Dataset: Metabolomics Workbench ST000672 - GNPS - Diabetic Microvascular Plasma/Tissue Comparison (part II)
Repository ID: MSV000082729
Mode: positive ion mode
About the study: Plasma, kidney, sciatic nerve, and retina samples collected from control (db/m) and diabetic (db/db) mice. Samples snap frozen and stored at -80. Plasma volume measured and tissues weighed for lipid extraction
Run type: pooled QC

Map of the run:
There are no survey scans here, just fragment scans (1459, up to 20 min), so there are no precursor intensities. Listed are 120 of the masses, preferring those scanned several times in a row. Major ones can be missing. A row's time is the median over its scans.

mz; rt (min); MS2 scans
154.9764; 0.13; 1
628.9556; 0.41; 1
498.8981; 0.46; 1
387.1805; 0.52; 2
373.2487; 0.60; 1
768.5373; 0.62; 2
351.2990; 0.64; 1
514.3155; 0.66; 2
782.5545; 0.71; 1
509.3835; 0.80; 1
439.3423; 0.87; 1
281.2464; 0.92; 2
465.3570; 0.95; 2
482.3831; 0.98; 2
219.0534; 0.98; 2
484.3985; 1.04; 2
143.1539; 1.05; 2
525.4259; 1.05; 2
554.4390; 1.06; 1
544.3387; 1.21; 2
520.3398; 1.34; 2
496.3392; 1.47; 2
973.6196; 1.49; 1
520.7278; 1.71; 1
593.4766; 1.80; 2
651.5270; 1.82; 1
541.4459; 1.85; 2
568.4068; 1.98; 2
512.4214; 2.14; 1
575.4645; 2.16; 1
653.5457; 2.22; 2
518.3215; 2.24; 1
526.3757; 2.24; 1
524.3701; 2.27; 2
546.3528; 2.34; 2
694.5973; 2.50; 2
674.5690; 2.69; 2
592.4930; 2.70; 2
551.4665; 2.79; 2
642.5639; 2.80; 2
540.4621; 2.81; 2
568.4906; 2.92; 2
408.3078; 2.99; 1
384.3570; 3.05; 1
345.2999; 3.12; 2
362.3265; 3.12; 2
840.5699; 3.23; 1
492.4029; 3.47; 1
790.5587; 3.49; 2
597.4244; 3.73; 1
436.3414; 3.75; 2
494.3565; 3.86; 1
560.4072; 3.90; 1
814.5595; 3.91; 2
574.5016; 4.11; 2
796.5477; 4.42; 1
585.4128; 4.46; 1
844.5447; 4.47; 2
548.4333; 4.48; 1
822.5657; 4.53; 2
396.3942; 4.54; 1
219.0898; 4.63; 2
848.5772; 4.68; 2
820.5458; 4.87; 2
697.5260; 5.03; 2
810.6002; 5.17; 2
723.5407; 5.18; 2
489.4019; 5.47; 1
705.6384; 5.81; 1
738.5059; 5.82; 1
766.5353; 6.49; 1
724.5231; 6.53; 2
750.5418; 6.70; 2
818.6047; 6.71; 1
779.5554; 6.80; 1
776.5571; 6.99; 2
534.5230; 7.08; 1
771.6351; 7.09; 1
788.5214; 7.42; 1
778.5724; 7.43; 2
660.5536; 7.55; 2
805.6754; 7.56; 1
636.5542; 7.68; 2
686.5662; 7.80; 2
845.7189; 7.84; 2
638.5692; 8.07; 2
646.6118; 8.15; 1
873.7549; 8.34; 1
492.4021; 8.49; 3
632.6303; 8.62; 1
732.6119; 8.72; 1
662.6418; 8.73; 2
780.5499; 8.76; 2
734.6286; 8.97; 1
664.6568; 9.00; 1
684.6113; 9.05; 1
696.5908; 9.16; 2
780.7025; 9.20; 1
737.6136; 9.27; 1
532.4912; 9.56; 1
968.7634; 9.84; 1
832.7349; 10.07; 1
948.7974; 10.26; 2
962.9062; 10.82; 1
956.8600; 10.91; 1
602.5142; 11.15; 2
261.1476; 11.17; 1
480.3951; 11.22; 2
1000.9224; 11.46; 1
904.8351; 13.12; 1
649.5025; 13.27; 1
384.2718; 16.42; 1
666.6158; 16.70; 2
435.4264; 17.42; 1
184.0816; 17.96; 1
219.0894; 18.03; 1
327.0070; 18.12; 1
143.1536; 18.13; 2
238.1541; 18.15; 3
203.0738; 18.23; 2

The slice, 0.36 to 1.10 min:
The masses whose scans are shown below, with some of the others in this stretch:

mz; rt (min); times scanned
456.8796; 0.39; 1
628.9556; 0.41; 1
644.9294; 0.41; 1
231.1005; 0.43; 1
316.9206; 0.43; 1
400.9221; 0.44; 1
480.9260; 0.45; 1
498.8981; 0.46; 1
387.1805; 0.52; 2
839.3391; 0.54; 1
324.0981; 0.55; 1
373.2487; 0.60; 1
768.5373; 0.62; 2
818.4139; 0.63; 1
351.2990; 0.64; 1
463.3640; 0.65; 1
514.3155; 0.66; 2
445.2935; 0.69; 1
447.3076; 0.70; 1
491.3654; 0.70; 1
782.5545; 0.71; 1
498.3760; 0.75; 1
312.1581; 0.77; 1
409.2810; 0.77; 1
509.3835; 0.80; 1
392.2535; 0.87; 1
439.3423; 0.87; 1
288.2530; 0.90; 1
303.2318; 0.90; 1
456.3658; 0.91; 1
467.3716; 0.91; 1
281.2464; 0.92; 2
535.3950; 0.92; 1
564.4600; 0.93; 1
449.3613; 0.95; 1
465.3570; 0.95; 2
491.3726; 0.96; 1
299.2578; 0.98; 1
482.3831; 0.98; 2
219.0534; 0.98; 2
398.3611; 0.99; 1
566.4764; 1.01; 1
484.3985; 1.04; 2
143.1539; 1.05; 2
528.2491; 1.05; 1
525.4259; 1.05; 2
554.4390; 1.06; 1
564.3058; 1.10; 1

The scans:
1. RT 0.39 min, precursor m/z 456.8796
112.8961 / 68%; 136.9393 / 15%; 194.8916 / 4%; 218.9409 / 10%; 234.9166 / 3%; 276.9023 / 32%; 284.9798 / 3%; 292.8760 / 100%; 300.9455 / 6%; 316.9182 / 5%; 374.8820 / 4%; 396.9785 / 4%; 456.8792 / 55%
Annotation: Likely inorganic or metal-containing ion.

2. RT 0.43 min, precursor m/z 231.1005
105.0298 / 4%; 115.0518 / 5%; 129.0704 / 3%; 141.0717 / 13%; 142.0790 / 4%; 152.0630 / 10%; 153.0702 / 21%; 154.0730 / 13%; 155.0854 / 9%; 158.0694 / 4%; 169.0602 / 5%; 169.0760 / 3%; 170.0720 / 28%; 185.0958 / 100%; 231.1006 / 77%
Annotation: Precursor loses CH2O2 to 185.0958. Likely formula C14H14O3 ([M+H]+, ion C14H15O3+). This spectrum alone may not be enough to confirm it.

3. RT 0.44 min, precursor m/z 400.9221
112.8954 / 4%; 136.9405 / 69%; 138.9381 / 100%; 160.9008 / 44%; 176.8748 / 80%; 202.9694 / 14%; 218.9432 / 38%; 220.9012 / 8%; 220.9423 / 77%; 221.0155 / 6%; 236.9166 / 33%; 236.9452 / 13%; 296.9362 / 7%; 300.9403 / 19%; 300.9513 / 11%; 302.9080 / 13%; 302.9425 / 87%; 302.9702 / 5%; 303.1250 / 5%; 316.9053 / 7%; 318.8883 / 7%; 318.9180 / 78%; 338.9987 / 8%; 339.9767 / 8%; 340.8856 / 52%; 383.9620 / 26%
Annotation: Likely inorganic or metal-containing ion.

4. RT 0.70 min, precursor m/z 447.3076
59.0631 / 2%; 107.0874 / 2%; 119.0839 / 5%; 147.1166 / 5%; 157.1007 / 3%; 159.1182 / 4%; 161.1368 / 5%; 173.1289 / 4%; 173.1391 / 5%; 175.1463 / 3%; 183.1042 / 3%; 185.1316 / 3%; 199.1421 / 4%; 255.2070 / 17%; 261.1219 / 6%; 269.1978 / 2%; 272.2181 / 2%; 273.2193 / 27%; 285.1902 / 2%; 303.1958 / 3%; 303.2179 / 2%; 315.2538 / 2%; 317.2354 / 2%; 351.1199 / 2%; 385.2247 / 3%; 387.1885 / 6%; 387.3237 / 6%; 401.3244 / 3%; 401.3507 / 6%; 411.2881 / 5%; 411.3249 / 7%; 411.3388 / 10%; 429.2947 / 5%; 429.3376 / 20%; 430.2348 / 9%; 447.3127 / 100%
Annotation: Precursor loses 2 H2O to 411.2881. Best ion formula, uncertain: C27H43O5+.

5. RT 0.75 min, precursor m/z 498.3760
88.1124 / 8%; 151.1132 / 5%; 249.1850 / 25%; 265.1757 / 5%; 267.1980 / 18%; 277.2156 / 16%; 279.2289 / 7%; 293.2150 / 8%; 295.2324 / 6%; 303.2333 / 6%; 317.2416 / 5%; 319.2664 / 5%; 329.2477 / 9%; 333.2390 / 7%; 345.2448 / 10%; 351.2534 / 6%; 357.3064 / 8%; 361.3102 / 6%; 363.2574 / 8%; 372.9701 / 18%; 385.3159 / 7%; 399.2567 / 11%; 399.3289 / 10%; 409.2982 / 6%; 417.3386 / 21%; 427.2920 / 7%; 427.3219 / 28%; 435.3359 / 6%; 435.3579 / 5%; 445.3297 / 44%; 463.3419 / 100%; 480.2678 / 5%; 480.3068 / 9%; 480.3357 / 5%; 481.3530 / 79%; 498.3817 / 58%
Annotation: Precursor loses NH3 to 481.3530, H2O + NH3 to 463.3419. Best ion formula, uncertain: C28H52NO6+.

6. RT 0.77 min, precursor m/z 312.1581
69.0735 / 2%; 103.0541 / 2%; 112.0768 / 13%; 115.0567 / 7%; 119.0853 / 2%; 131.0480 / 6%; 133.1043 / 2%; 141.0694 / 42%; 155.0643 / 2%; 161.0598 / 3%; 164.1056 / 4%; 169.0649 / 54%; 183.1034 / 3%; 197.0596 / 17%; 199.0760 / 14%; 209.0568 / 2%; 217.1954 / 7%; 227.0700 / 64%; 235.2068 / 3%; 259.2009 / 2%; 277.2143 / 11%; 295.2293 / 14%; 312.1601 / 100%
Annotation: [M+H]+ of C19H21NO3; best candidate, uncertain: Piperettine, O=C(C=CC=CC=Cc1ccc2c(c1)OCO2)N1CCCCC1.
Structure candidates for C19H21NO3 [M+H]+, most likely first:
  0.68 Piperettine, O=C(C=CC=CC=Cc1ccc2c(c1)OCO2)N1CCCCC1
  0.32 none of these

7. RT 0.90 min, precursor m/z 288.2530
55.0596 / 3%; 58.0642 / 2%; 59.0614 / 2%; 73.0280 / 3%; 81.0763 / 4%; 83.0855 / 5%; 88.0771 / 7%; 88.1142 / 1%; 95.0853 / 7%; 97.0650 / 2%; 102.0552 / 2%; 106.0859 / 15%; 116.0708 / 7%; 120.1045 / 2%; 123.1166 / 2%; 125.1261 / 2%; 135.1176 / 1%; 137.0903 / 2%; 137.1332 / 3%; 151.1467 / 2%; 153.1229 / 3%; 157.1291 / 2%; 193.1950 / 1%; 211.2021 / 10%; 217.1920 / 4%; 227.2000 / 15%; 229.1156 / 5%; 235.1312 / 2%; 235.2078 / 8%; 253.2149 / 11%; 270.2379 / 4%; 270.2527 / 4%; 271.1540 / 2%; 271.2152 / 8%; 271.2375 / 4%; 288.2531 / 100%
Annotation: Assigned ions: 227.2000 C14H27O2+, 106.0859 C4H12NO2+, 95.0853 C7H11+. [M+H]+ of C16H33NO3; a weak lead is Lauryl diethanolamide, CCCCCCCCCCCC(=O)N(CCO)CCO or something close to it.

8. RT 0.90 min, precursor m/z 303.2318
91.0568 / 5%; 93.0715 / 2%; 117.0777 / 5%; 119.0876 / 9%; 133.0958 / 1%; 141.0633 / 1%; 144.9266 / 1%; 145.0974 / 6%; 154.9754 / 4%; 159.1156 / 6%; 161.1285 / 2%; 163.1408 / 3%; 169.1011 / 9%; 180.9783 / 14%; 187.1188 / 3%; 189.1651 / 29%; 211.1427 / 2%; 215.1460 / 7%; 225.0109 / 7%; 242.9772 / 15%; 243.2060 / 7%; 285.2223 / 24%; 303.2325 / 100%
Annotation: Precursor loses H2O to 285.2223. Fragments: 285.2223 C20H29O+, 189.1651 C14H21+. Likely formula C20H30O2 ([M+H]+, ion C20H31O2+).

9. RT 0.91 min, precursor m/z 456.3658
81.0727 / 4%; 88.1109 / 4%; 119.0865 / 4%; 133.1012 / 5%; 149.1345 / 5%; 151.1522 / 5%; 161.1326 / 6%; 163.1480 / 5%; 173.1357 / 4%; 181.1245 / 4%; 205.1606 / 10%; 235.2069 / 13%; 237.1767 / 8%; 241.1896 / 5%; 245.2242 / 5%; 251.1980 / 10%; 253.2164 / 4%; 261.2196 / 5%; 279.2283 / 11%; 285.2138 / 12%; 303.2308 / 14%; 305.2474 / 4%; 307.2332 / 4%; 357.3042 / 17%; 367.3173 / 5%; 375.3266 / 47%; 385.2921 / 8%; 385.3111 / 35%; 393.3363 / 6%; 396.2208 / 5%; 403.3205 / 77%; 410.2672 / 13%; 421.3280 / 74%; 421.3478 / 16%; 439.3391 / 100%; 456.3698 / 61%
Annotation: By mass alone: 163.1480 C12H19+, 161.1326 C12H17+, 133.1012 C10H13+.

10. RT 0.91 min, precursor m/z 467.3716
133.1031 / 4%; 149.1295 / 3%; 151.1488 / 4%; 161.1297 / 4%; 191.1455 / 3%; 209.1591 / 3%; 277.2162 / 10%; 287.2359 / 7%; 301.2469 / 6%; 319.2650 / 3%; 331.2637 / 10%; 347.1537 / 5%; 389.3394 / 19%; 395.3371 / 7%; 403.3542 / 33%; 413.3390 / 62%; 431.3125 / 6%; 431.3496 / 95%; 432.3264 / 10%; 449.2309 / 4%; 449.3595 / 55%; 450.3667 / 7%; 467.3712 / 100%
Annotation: Best ion formula, uncertain: C28H51O5+. Another ion of the same compound would help confirm this.

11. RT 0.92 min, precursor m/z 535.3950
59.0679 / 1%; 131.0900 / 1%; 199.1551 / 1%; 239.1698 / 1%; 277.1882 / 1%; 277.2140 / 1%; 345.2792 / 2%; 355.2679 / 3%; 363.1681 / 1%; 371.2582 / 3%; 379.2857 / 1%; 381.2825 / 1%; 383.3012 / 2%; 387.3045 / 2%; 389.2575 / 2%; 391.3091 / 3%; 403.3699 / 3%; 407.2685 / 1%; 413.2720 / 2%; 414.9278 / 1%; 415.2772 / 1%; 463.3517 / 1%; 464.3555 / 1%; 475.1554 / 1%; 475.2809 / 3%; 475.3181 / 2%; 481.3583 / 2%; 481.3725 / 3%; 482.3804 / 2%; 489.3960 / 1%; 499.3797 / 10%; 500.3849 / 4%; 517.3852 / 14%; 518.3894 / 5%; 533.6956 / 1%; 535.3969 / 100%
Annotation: Precursor loses H2O to 517.3852. Assigned ions: 517.3852 C30H54NaO5+, 379.2857 C23H39O4+, 277.2140 C16H30NaO2+. Best ion formula, uncertain: C30H56NaO6+.

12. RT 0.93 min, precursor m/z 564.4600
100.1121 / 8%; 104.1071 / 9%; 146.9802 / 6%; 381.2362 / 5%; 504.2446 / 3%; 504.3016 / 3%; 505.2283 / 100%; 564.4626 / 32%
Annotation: By mass alone: 104.1071 C5H14NO+, 100.1121 C6H14N+.

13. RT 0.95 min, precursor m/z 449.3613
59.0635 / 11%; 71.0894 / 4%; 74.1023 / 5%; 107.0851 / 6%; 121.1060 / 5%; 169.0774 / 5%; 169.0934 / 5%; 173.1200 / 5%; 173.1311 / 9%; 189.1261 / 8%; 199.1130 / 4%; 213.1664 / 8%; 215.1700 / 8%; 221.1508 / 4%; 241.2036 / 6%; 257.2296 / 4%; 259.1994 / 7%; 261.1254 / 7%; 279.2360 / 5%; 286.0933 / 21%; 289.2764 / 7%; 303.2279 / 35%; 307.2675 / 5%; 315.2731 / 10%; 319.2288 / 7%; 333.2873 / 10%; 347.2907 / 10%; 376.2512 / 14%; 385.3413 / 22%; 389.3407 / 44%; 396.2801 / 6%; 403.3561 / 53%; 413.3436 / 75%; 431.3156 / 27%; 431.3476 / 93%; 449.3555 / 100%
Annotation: Precursor loses 2 H2O to 413.3436, CH2O2 to 403.3561, C2H4O2 to 389.3407. Likely formula C28H48O4 ([M+H]+, ion C28H49O4+).

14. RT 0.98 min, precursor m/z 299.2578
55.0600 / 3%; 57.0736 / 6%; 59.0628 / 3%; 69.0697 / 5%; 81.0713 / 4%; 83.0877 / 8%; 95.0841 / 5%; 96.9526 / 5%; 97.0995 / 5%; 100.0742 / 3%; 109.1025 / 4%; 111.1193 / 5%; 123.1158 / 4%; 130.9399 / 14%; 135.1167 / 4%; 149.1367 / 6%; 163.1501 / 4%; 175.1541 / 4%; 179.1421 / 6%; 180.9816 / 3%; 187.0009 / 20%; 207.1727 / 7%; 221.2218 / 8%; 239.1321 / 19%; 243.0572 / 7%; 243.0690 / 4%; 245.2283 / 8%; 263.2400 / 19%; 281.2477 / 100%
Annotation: Precursor loses H2O to 281.2477. Likely formula C18H34O3 ([M+H]+, ion C18H35O3+). This scan alone may not settle the call.
Structure candidates for C18H34O3 [M+H]+, most likely first:
  0.12 10-Oxooctadecanoic acid, CCCCCCCCC(=O)CCCCCCCCC(=O)O
  0.06 12-Oxooctadecanoic acid, CCCCCCC(=O)CCCCCCCCCCC(=O)O
  0.03 4-Oxooctadecanoic acid, CCCCCCCCCCCCCCC(=O)CCC(=O)O
  0.79 none of these

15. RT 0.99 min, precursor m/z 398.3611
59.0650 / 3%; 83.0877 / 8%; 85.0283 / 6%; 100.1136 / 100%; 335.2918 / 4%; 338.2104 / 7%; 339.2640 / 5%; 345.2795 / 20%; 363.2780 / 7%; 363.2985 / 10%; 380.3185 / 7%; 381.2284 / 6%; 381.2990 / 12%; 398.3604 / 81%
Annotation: Best ion formula, uncertain: C24H48NO3+. This scan alone may not settle the call.

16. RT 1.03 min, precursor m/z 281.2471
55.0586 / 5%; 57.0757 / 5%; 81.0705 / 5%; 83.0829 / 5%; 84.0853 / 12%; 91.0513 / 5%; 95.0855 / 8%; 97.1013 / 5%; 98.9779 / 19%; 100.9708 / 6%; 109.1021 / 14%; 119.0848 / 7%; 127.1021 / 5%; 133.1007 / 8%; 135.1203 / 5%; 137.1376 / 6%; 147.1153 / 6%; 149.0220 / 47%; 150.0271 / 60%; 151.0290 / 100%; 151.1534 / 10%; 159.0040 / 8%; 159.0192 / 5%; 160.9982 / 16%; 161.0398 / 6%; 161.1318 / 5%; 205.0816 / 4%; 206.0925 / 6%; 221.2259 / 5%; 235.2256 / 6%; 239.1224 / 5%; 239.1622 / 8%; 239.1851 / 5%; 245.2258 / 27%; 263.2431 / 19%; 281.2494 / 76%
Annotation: Best ion formula, uncertain: C18H33O2+. Some main peaks are unassigned, so the spectrum may be mixed.

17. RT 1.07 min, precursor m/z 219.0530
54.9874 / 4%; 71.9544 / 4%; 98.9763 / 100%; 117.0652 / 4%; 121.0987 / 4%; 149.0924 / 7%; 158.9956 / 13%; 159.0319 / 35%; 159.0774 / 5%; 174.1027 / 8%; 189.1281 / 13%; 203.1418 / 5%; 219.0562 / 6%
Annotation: Likely metal adduct ion.

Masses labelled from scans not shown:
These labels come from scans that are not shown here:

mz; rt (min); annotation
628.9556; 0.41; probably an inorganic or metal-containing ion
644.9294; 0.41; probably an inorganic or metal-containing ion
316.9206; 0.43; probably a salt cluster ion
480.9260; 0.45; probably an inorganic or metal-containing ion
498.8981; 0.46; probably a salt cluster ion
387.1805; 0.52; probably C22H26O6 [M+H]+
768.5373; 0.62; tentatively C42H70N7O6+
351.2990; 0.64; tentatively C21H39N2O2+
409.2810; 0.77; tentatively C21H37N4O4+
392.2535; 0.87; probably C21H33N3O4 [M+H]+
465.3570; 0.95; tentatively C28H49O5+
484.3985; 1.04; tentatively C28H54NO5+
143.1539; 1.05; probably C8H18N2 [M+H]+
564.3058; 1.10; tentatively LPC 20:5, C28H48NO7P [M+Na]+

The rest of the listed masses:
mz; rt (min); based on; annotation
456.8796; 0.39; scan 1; probably an inorganic or metal-containing ion
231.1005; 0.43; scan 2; probably C14H14O3 [M+H]+
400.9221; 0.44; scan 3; probably an inorganic or metal-containing ion
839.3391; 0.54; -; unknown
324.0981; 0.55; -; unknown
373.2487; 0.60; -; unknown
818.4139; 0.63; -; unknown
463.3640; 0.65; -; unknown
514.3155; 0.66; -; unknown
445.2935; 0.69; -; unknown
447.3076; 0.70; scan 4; tentatively C27H43O5+
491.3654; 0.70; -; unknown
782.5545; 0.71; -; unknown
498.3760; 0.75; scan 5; tentatively C28H52NO6+
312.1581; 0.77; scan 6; tentatively Piperettine, C19H21NO3 [M+H]+
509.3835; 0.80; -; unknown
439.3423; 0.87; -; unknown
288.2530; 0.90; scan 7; tentatively Lauryl diethanolamide or an isomer, C16H33NO3 [M+H]+, usually a lab contaminant
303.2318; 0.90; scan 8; probably C20H30O2 [M+H]+
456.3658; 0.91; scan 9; unknown
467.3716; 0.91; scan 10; tentatively C28H51O5+
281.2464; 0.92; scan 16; tentatively C18H33O2+ (the spectrum may be mixed)
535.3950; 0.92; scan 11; tentatively C30H56NaO6+
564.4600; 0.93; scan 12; unknown
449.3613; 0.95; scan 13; probably C28H48O4 [M+H]+
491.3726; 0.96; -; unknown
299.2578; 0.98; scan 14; probably C18H34O3 [M+H]+
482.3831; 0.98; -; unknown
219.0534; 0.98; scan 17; probably a metal adduct ion
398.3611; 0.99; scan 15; tentatively C24H48NO3+
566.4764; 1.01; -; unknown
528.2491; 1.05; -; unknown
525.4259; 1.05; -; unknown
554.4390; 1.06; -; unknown